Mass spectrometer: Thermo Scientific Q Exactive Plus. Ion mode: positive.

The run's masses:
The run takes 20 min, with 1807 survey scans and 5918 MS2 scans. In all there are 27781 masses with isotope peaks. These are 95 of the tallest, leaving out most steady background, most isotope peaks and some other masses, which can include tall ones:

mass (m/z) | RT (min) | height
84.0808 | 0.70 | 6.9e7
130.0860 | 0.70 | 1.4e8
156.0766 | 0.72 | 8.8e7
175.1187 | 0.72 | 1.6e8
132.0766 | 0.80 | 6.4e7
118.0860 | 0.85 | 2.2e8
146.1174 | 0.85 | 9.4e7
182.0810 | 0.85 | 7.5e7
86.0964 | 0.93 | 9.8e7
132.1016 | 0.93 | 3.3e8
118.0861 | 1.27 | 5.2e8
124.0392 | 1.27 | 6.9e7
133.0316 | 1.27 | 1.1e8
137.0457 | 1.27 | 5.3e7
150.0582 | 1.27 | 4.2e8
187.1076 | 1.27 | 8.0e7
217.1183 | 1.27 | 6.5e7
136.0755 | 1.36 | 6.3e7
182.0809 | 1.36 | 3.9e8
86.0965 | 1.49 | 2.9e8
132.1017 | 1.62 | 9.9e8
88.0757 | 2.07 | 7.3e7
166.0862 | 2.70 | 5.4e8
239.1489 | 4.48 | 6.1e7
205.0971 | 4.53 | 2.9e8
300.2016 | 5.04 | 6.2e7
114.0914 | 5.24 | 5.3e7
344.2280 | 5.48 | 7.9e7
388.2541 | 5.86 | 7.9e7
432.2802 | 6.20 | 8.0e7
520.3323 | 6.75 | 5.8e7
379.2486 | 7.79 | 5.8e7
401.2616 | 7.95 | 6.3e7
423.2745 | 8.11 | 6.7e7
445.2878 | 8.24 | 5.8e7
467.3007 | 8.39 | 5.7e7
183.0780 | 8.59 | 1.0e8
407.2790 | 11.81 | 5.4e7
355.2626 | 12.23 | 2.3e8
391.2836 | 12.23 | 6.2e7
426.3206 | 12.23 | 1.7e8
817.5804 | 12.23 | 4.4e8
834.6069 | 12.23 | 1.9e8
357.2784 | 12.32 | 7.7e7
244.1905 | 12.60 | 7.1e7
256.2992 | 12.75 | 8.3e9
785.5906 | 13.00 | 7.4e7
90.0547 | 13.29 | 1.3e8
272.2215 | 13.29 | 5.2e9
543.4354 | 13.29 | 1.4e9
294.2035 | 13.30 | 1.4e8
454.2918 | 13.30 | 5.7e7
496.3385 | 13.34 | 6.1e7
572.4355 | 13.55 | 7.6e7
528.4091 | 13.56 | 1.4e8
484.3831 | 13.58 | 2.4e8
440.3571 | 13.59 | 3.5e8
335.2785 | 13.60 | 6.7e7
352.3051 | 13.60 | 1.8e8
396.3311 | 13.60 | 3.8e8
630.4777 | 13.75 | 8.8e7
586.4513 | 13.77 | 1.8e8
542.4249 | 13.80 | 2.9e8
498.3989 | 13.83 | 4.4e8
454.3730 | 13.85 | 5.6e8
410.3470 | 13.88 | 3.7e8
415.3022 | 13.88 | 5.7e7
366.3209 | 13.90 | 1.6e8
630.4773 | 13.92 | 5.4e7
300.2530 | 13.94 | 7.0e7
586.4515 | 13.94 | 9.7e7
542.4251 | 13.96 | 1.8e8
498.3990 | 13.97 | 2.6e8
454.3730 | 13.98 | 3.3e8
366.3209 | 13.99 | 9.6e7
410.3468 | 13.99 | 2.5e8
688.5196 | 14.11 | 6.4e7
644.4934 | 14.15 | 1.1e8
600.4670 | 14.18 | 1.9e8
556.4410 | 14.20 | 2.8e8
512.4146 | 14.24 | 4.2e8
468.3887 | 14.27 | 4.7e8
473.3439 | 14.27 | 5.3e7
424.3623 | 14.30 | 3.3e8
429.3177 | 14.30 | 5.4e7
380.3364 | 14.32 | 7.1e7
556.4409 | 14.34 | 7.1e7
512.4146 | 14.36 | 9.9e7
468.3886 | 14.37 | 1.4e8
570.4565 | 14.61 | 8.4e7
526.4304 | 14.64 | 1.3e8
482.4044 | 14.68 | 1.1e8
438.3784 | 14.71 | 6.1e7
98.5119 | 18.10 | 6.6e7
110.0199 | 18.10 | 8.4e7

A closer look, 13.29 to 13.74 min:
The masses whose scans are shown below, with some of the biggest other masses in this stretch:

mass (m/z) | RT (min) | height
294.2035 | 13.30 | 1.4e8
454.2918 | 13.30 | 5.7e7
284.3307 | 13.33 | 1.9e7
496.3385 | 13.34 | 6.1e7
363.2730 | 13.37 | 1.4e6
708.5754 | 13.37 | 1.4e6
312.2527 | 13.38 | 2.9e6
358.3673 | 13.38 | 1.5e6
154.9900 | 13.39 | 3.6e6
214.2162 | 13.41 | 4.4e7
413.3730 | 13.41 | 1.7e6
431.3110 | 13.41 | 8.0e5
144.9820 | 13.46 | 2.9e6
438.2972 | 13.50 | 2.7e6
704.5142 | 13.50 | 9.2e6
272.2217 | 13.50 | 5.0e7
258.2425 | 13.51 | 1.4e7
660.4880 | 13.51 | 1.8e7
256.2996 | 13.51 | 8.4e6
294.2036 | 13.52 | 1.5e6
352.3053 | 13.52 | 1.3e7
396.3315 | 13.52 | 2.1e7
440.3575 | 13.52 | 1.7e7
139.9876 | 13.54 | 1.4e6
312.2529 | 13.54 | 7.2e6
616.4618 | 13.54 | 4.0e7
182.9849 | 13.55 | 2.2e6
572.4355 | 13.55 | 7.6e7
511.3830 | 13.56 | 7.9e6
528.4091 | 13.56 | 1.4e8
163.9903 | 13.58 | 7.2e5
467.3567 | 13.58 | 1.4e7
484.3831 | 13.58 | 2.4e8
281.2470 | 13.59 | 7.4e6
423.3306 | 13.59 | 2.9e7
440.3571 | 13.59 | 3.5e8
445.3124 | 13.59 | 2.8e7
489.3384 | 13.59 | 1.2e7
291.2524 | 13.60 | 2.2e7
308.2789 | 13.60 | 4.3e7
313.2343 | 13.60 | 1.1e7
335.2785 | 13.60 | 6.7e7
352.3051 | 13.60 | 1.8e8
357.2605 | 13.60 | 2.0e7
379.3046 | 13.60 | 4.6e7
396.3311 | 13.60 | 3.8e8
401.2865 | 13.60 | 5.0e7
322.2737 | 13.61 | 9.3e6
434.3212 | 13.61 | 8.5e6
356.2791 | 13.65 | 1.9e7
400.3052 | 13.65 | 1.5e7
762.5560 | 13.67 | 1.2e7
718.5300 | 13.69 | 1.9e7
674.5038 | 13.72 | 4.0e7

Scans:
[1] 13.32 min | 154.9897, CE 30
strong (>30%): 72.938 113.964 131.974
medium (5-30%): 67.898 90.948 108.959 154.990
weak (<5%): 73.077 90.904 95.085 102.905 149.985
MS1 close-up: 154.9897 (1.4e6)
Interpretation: Reads as inorganic or metal-containing ion. Estimated probability 0.80.

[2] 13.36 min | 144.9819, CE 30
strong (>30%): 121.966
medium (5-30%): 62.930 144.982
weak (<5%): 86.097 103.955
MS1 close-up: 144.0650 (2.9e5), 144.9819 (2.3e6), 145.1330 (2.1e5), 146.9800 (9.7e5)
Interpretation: Reads as inorganic or metal-containing ion. This scan alone may not settle the call. Estimated probability 0.78.

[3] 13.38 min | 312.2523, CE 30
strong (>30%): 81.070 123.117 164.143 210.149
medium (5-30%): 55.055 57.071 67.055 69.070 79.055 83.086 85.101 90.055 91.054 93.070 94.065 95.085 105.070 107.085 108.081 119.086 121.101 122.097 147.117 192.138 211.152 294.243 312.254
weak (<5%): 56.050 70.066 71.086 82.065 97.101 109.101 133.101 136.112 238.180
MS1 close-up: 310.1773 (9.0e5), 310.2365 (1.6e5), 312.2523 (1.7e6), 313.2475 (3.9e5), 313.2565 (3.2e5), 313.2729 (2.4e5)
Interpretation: Composition C18H34NO3+; not identified further. Estimated probability 0.97.
Assigned peaks: m/z 55.055 C4H7+; m/z 57.071 C4H9+; m/z 67.055 C5H7+; m/z 69.070 C5H9+; m/z 79.055 C6H7+; m/z 81.070 C6H9+; m/z 83.086 C6H11+; m/z 85.101 C6H13+; m/z 90.055 C3H8NO2+; m/z 91.054 C7H7+; m/z 93.070 C7H9+; m/z 94.065 C6H8N+; m/z 95.085 C7H11+; m/z 97.101 C7H13+; m/z 105.070 C8H9+; m/z 107.085 C8H11+; m/z 108.081 C7H10N+; m/z 119.086 C9H11+; m/z 121.101 C9H13+; m/z 122.097 C8H12N+; m/z 123.117 C9H15+; m/z 147.117 C11H15+; m/z 164.143 C11H18N+; m/z 210.149 C12H20NO2+; m/z 294.243 C18H32NO2+ loss of H2O; m/z 312.254 C18H34NO3+ (precursor)

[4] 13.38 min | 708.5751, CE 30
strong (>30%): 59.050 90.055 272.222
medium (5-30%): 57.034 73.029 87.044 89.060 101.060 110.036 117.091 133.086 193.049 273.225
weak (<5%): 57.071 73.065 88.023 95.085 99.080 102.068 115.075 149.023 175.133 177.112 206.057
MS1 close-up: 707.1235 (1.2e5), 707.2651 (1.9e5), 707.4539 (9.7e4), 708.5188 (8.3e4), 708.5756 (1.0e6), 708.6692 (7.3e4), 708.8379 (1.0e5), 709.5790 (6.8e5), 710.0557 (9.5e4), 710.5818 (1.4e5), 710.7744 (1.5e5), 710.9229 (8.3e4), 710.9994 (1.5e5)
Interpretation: Formula candidates: C42H78NO7+, score 0.62. Top candidate: [M+H]+ of C42H77NO7. Under C42H78NO7+: peaks explained: 272.222 C15H30NO3+, 193.049 C10H9O4+, 117.091 C6H13O2+, 101.060 C5H9O2+, 90.055 C3H8NO2+, 87.044 C4H7O2+, 73.029 C3H5O2+, 59.050 C3H7O+, 57.034 C3H5O+. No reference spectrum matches.

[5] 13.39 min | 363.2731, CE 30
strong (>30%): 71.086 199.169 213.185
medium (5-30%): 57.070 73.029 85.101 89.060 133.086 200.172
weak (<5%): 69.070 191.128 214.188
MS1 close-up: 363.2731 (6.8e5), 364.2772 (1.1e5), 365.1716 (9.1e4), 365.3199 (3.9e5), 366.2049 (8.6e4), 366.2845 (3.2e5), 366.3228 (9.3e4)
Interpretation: Likely formula C19H38O6 ([M+H]+, ion C19H39O6+). Estimated probability 0.91. Likely class: Fatty Acyls.
Assigned peaks: m/z 57.070 C4H9+; m/z 71.086 C5H11+; m/z 73.029 C3H5O2+; m/z 85.101 C6H13+; m/z 89.060 C4H9O2+; m/z 133.086 C6H13O3+; m/z 199.169 C12H23O2+; m/z 213.185 C13H25O2+

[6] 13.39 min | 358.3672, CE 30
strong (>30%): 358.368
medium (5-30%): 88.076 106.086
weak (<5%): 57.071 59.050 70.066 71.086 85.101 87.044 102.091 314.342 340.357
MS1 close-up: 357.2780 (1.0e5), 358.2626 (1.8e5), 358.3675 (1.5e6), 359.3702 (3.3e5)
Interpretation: Composition C22H48NO2+; not identified further. Estimated probability 1.00.
Assigned peaks: m/z 57.071 C4H9+; m/z 59.050 C3H7O+; m/z 71.086 C5H11+; m/z 85.101 C6H13+; m/z 87.044 C4H7O2+; m/z 314.342 C20H44NO+ loss of C2H4O; m/z 340.357 C22H46NO+ loss of H2O; m/z 358.368 C22H48NO2+ (precursor)

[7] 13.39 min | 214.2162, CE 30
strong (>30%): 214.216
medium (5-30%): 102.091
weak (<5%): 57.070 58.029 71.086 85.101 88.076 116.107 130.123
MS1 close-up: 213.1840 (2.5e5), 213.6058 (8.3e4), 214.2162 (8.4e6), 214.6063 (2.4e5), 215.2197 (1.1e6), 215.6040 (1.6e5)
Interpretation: Tentatively N-methyldodecanamide, CCCCCCCCCCCC(=O)NC or a related isomer (C13H27NO, [M+H]+). Estimated probability 0.54.
Assigned peaks: m/z 57.070 C4H9+; m/z 58.029 C2H4NO+; m/z 71.086 C5H11+; m/z 85.101 C6H13+; m/z 88.076 C4H10NO+; m/z 102.091 C5H12NO+; m/z 116.107 C6H14NO+ loss of C7H14; m/z 130.123 C7H16NO+ loss of C6H12; m/z 214.216 C13H28NO+ (precursor)

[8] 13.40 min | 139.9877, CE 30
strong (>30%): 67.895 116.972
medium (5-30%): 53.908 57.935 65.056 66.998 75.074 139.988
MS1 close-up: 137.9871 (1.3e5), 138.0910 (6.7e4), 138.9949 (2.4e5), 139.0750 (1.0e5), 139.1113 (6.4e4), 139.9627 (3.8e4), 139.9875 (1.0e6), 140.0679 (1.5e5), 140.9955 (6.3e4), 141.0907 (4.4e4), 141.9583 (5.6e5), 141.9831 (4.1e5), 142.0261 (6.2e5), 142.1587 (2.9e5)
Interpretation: Reads as inorganic or metal-containing ion. Estimated probability 0.65.

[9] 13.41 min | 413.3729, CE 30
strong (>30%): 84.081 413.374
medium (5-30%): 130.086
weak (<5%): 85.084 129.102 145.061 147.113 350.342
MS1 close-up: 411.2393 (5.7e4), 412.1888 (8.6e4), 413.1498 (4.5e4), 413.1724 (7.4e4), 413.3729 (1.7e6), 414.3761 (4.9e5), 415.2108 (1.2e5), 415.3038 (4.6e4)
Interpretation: Lys-C18:0, C24H48N2O3, [M+H]+, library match (level 2). SMILES CCCCCCCCCCCCCCCCCC(=O)NC(CCCCN)C(=O)O Chain isomers are possible.
Assigned peaks: m/z 84.081 C5H10N+; m/z 129.102 C6H13N2O+; m/z 130.086 C6H12NO2+; m/z 147.113 C6H15N2O2+; m/z 413.374 C24H49N2O3+ (precursor)

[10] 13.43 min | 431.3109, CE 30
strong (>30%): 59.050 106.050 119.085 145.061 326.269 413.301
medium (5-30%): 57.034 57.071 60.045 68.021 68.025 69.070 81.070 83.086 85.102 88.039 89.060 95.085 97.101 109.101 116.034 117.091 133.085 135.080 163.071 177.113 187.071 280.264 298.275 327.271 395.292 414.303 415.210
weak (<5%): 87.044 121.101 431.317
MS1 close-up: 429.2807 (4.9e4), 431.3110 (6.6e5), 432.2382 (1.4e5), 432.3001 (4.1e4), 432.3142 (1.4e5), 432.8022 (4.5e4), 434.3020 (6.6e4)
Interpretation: Likely formula C22H42N2O6 ([M+H]+, ion C22H43N2O6+). Estimated probability 0.94.
Assigned peaks: m/z 57.034 C3H5O+; m/z 57.071 C4H9+; m/z 59.050 C3H7O+; m/z 60.045 C2H6NO+; m/z 69.070 C5H9+; m/z 81.070 C6H9+; m/z 83.086 C6H11+; m/z 85.102 C6H13+; m/z 87.044 C4H7O2+; m/z 88.039 C3H6NO2+; m/z 95.085 C7H11+; m/z 97.101 C7H13+; m/z 106.050 C3H8NO3+; m/z 109.101 C8H13+; m/z 116.034 C4H6NO3+; m/z 117.091 C6H13O2+; m/z 119.085 C9H11+; m/z 121.101 C9H13+; m/z 135.080 C9H11O+; m/z 145.061 C5H9N2O3+; m/z 163.071 C5H11N2O4+; m/z 187.071 C7H11N2O4+; m/z 280.264 C18H34NO+; m/z 298.275 C18H36NO2+; m/z 326.269 C19H36NO3+; m/z 413.301 C22H41N2O5+ loss of H2O

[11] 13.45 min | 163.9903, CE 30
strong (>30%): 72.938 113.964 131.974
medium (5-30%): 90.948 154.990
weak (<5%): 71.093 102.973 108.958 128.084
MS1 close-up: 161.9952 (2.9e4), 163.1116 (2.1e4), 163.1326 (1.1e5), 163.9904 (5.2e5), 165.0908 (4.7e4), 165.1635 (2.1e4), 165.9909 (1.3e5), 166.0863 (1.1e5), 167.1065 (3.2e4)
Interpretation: Reads as inorganic or metal-containing ion. Estimated probability 0.80.

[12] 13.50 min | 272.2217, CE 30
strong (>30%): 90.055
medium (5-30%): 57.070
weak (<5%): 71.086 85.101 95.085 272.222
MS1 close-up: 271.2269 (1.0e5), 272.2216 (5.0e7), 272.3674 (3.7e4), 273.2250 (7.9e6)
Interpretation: [M+H]+ of C15H29NO3; probably 2-(dodecanoylamino)propanoic acid, CCCCCCCCCCCC(=O)NC(C)C(=O)O or a near isomer. Estimated probability 0.82.
Assigned peaks: m/z 57.070 C4H9+; m/z 90.055 C3H8NO2+; m/z 272.222 C15H30NO3+ (precursor)
Ranked candidates for C15H29NO3 [M+H]+: 2-(dodecanoylamino)propanoic acid, CCCCCCCCCCCC(=O)NC(C)C(=O)O: 30%; N-Dodecanoyl-N-methylglycine, CCCCCCCCCCCC(=O)N(C)CC(=O)O: 17%; none of these: 53%

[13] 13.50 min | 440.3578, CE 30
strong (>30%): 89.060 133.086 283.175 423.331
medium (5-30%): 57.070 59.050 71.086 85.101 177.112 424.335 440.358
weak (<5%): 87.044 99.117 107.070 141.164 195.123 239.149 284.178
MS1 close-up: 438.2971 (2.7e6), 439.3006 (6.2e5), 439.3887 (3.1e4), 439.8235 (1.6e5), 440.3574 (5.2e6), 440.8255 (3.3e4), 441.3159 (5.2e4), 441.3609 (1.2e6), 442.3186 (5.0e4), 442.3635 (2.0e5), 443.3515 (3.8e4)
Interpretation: Likely formula C22H46O7 ([M+NH4]+, ion C22H50NO7+). Estimated probability 0.98.
Assigned peaks: m/z 57.070 C4H9+; m/z 59.050 C3H7O+; m/z 71.086 C5H11+; m/z 85.101 C6H13+; m/z 89.060 C4H9O2+; m/z 133.086 C6H13O3+; m/z 177.112 C8H17O4+; m/z 283.175 C12H27O7+; m/z 423.331 C22H47O7+ loss of NH3; m/z 440.358 C22H50NO7+ (precursor)
Ranked candidates for C22H46O7 [M+NH4]+: CCCCCCCCCCOCCOCCOCCOCCOCCOCCO: 45%; CC(C)CCCCCCCOCCOCCOCCOCCOCCOCCO: 6%; none of these: 49%

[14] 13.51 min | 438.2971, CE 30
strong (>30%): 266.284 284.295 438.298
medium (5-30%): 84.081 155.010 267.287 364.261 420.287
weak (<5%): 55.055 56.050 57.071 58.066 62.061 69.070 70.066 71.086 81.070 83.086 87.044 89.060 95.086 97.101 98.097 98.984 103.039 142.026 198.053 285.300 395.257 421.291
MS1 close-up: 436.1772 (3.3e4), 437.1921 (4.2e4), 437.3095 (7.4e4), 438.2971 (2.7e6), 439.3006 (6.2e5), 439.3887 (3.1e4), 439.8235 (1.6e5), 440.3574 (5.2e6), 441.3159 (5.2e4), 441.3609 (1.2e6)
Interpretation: Level 3: C21H44NO6P | [M+H]+ | LPE O-16:1 or isomer.
Assigned peaks: m/z 81.070 C6H9+; m/z 83.086 C6H11+; m/z 84.081 C5H10N+; m/z 95.086 C7H11+; m/z 97.101 C7H13+; m/z 98.097 C6H12N+; m/z 98.984 H4O4P+; m/z 142.026 C2H9NO4P+; m/z 155.010 C3H8O5P+; m/z 198.053 C5H13NO5P+; m/z 266.284 C18H36N+; m/z 284.295 C18H38NO+; m/z 364.261 C18H39NO4P+ loss of C3H6O2; m/z 420.287 C21H43NO5P+ loss of H2O; m/z 438.298 C21H45NO6P+ (precursor)

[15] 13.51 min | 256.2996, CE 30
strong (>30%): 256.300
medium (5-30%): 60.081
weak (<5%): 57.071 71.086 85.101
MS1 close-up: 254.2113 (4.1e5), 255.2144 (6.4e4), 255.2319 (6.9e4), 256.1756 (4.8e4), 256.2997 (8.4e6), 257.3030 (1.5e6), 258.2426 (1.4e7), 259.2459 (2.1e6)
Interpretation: Tentatively Trimethyltetradecylammonium, CCCCCCCCCCCCCC[N+](C)(C)C or a related isomer (C17H38N, [M]+). Estimated probability 0.63.
Assigned peaks: m/z 57.071 C4H9+; m/z 60.081 C3H10N+; m/z 71.086 C5H11+; m/z 85.101 C6H13+; m/z 256.300 C17H38N+ (precursor)

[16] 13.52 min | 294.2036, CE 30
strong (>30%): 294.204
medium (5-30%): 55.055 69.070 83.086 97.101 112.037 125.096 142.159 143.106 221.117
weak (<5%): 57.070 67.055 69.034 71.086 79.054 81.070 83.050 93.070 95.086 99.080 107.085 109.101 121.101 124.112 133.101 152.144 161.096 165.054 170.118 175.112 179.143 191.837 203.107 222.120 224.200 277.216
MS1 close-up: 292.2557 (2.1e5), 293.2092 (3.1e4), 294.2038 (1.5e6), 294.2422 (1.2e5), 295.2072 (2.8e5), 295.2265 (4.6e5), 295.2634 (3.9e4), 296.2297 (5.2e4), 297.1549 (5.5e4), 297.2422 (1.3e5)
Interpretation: [M+Na]+ of C15H29NO3; probably 2-(dodecanoylamino)propanoic acid, CCCCCCCCCCCC(=O)NC(C)C(=O)O or a near isomer. This ion alone may not settle the call. Estimated probability 0.77.
Assigned peaks: m/z 55.055 C4H7+; m/z 57.070 C4H9+; m/z 67.055 C5H7+; m/z 69.034 C4H5O+; m/z 69.070 C5H9+; m/z 71.086 C5H11+; m/z 79.054 C6H7+; m/z 81.070 C6H9+; m/z 83.050 C5H7O+; m/z 83.086 C6H11+; m/z 93.070 C7H9+; m/z 95.086 C7H11+; m/z 97.101 C7H13+; m/z 99.080 C6H11O+; m/z 107.085 C8H11+; m/z 109.101 C8H13+; m/z 112.037 C3H7NNaO2+; m/z 121.101 C9H13+; m/z 124.112 C8H14N+; m/z 125.096 C8H13O+; m/z 133.101 C10H13+; m/z 142.159 C9H20N+; m/z 143.106 C8H15O2+; m/z 152.144 C10H18N+; m/z 161.096 C11H13O+; m/z 170.118 C9H16NO2+; m/z 175.112 C12H15O+; m/z 179.143 C12H19O+; m/z 294.204 C15H29NNaO3+ (precursor)

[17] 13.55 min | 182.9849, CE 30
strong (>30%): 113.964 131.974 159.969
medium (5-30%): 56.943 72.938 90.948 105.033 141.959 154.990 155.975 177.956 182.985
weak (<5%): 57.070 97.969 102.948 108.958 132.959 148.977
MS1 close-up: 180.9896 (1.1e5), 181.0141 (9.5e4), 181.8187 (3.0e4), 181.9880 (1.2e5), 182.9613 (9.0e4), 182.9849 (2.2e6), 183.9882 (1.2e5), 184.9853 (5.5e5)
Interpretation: Reads as inorganic or metal-containing ion. Estimated probability 0.80.

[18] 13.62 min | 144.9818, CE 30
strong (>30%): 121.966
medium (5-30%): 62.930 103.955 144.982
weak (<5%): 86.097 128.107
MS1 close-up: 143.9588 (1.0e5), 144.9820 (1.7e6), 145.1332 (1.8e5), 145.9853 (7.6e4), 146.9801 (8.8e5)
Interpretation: Reads as inorganic or metal-containing ion. Estimated probability 0.80.

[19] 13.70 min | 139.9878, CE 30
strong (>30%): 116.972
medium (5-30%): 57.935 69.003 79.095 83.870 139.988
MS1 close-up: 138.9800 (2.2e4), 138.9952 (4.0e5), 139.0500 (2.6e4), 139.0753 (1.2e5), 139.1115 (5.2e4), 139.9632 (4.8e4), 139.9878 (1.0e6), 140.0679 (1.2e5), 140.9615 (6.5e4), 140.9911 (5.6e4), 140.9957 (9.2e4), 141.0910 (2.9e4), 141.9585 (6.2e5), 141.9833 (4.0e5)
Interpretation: Reads as inorganic or metal-containing ion. Estimated probability 0.65.

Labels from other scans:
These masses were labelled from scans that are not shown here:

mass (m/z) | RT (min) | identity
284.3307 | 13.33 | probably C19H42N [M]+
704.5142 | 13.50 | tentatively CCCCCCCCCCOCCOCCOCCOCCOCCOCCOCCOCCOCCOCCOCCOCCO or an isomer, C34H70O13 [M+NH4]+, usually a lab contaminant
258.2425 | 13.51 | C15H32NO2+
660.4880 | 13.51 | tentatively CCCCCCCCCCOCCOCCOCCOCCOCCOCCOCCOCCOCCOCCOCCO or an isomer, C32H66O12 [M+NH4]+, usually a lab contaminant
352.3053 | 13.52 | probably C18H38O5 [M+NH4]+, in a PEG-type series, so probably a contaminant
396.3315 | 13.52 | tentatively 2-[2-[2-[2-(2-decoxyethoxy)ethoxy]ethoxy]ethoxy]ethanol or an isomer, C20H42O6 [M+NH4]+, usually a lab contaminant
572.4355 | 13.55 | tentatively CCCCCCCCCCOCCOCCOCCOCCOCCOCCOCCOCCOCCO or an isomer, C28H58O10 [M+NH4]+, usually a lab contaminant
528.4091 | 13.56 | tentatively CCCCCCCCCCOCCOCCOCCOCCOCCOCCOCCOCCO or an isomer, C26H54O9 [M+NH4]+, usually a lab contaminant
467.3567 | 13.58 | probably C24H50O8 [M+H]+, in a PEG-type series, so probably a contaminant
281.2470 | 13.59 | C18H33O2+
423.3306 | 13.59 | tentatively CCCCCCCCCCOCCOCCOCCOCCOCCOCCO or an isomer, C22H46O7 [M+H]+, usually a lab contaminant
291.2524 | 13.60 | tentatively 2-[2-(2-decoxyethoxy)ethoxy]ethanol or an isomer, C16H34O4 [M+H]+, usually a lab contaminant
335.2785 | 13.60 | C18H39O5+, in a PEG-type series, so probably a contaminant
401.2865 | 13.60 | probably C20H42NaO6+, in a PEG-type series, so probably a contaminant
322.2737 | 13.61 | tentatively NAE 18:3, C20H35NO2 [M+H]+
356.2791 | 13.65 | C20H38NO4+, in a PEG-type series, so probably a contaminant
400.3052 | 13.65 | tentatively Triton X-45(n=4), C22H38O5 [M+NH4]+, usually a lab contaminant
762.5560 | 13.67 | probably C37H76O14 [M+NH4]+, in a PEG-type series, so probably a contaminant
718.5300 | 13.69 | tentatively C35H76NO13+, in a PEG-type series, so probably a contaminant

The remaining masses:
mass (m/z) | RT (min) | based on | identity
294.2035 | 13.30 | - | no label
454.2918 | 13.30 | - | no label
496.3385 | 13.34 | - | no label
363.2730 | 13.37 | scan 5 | probably C19H38O6 [M+H]+
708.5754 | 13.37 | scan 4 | no label
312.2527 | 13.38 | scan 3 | C18H34NO3+, in a PEG-type series, so probably a contaminant
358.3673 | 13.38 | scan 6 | C22H48NO2+
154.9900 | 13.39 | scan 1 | probably an inorganic or metal-containing ion
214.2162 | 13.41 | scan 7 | tentatively N-methyldodecanamide or an isomer, C13H27NO [M+H]+
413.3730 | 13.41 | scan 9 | putatively Lys-C18:0 or an isomer, C24H48N2O3 [M+H]+
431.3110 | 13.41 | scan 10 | probably C22H42N2O6 [M+H]+
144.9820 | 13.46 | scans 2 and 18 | probably an inorganic or metal-containing ion
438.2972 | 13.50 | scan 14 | tentatively LPE O-16:1 or an isomer, C21H44NO6P [M+H]+
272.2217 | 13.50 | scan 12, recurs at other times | likely 2-(dodecanoylamino)propanoic acid or an isomer, C15H29NO3 [M+H]+ (perhaps background, or a peak's tail)
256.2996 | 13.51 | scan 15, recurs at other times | tentatively Trimethyltetradecylammonium or an isomer, C17H38N [M]+, usually a lab contaminant (perhaps background, or a peak's tail)
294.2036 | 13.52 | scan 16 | likely 2-(dodecanoylamino)propanoic acid or an isomer, C15H29NO3 [M+Na]+
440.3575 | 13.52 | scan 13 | probably C22H46O7 [M+NH4]+
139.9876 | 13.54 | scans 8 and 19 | probably an inorganic or metal-containing ion
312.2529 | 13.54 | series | probably a PEG-type polymer or detergent, in a series 44.026 Da apart in neutral mass
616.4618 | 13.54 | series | probably a PEG-type polymer or detergent, in a series 44.026 Da apart in neutral mass
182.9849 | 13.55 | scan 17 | probably an inorganic or metal-containing ion
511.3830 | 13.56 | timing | probably [M+H]+ of the molecule that gives 528.4091 (tentatively CCCCCCCCCCOCCOCCOCCOCCOCCOCCOCCOCCO or an isomer), usually a lab contaminant
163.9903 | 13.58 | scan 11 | probably an inorganic or metal-containing ion
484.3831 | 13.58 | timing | probably [M+NH4]+ of the molecule that gives 467.3567 (C24H50O8), in a PEG-type series, so probably a contaminant
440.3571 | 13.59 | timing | probably [M+NH4]+ of the molecule that gives 423.3306 (tentatively CCCCCCCCCCOCCOCCOCCOCCOCCOCCO or an isomer), usually a lab contaminant
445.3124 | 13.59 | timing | probably [M+Na]+ of the molecule that gives 423.3306 (tentatively CCCCCCCCCCOCCOCCOCCOCCOCCOCCO or an isomer), usually a lab contaminant
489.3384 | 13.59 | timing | probably [M+Na]+ of the molecule that gives 467.3567 (C24H50O8), in a PEG-type series, so probably a contaminant
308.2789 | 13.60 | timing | probably [M+NH4]+ of the molecule that gives 291.2524 (tentatively 2-[2-(2-decoxyethoxy)ethoxy]ethanol or an isomer), usually a lab contaminant
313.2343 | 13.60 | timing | probably [M+Na]+ of the molecule that gives 291.2524 (tentatively 2-[2-(2-decoxyethoxy)ethoxy]ethanol or an isomer), usually a lab contaminant
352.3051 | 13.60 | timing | probably [M+NH4]+ of the molecule that gives 335.2785 (C18H38O5), in a PEG-type series, so probably a contaminant
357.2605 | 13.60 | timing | probably [M+Na]+ of the molecule that gives 335.2785 (C18H38O5), in a PEG-type series, so probably a contaminant
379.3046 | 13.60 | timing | probably [M+H]+ of the molecule that gives 401.2865 (C20H42O6), in a PEG-type series, so probably a contaminant
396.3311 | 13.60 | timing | probably [M+NH4]+ of the molecule that gives 401.2865 (C20H42O6), in a PEG-type series, so probably a contaminant
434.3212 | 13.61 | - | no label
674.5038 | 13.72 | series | probably a PEG-type polymer or detergent, in a series 44.026 Da apart in neutral mass

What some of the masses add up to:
- At 13.56 min, 2 masses probably come from one molecule, tentatively CCCCCCCCCCOCCOCCOCCOCCOCCOCCOCCOCCO or an isomer (C26H54O9), usually a lab contaminant: 528.4091 [M+NH4]+ and 511.3830 [M+H]+.
- At 13.58 min, 3 masses probably come from one molecule, C24H50O8, in a PEG-type series, so probably a contaminant: 467.3567 [M+H]+, 489.3384 [M+Na]+ and 484.3831 [M+NH4]+.
- At 13.59 min, 3 masses probably come from one molecule, tentatively CCCCCCCCCCOCCOCCOCCOCCOCCOCCO or an isomer (C22H46O7), usually a lab contaminant: 423.3306 [M+H]+, 445.3124 [M+Na]+ and 440.3571 [M+NH4]+.
- At 13.60 min, 3 masses probably come from one molecule, tentatively 2-[2-(2-decoxyethoxy)ethoxy]ethanol or an isomer (C16H34O4), usually a lab contaminant: 291.2524 [M+H]+, 313.2343 [M+Na]+ and 308.2789 [M+NH4]+.
- At 13.60 min, 3 masses probably come from one molecule, C18H38O5, in a PEG-type series, so probably a contaminant: 335.2785 [M+H]+, 357.2605 [M+Na]+ and 352.3051 [M+NH4]+.
- At 13.60 min, 3 masses probably come from one molecule, C20H42O6, in a PEG-type series, so probably a contaminant: 401.2865 [M+Na]+, 379.3046 [M+H]+ and 396.3311 [M+NH4]+.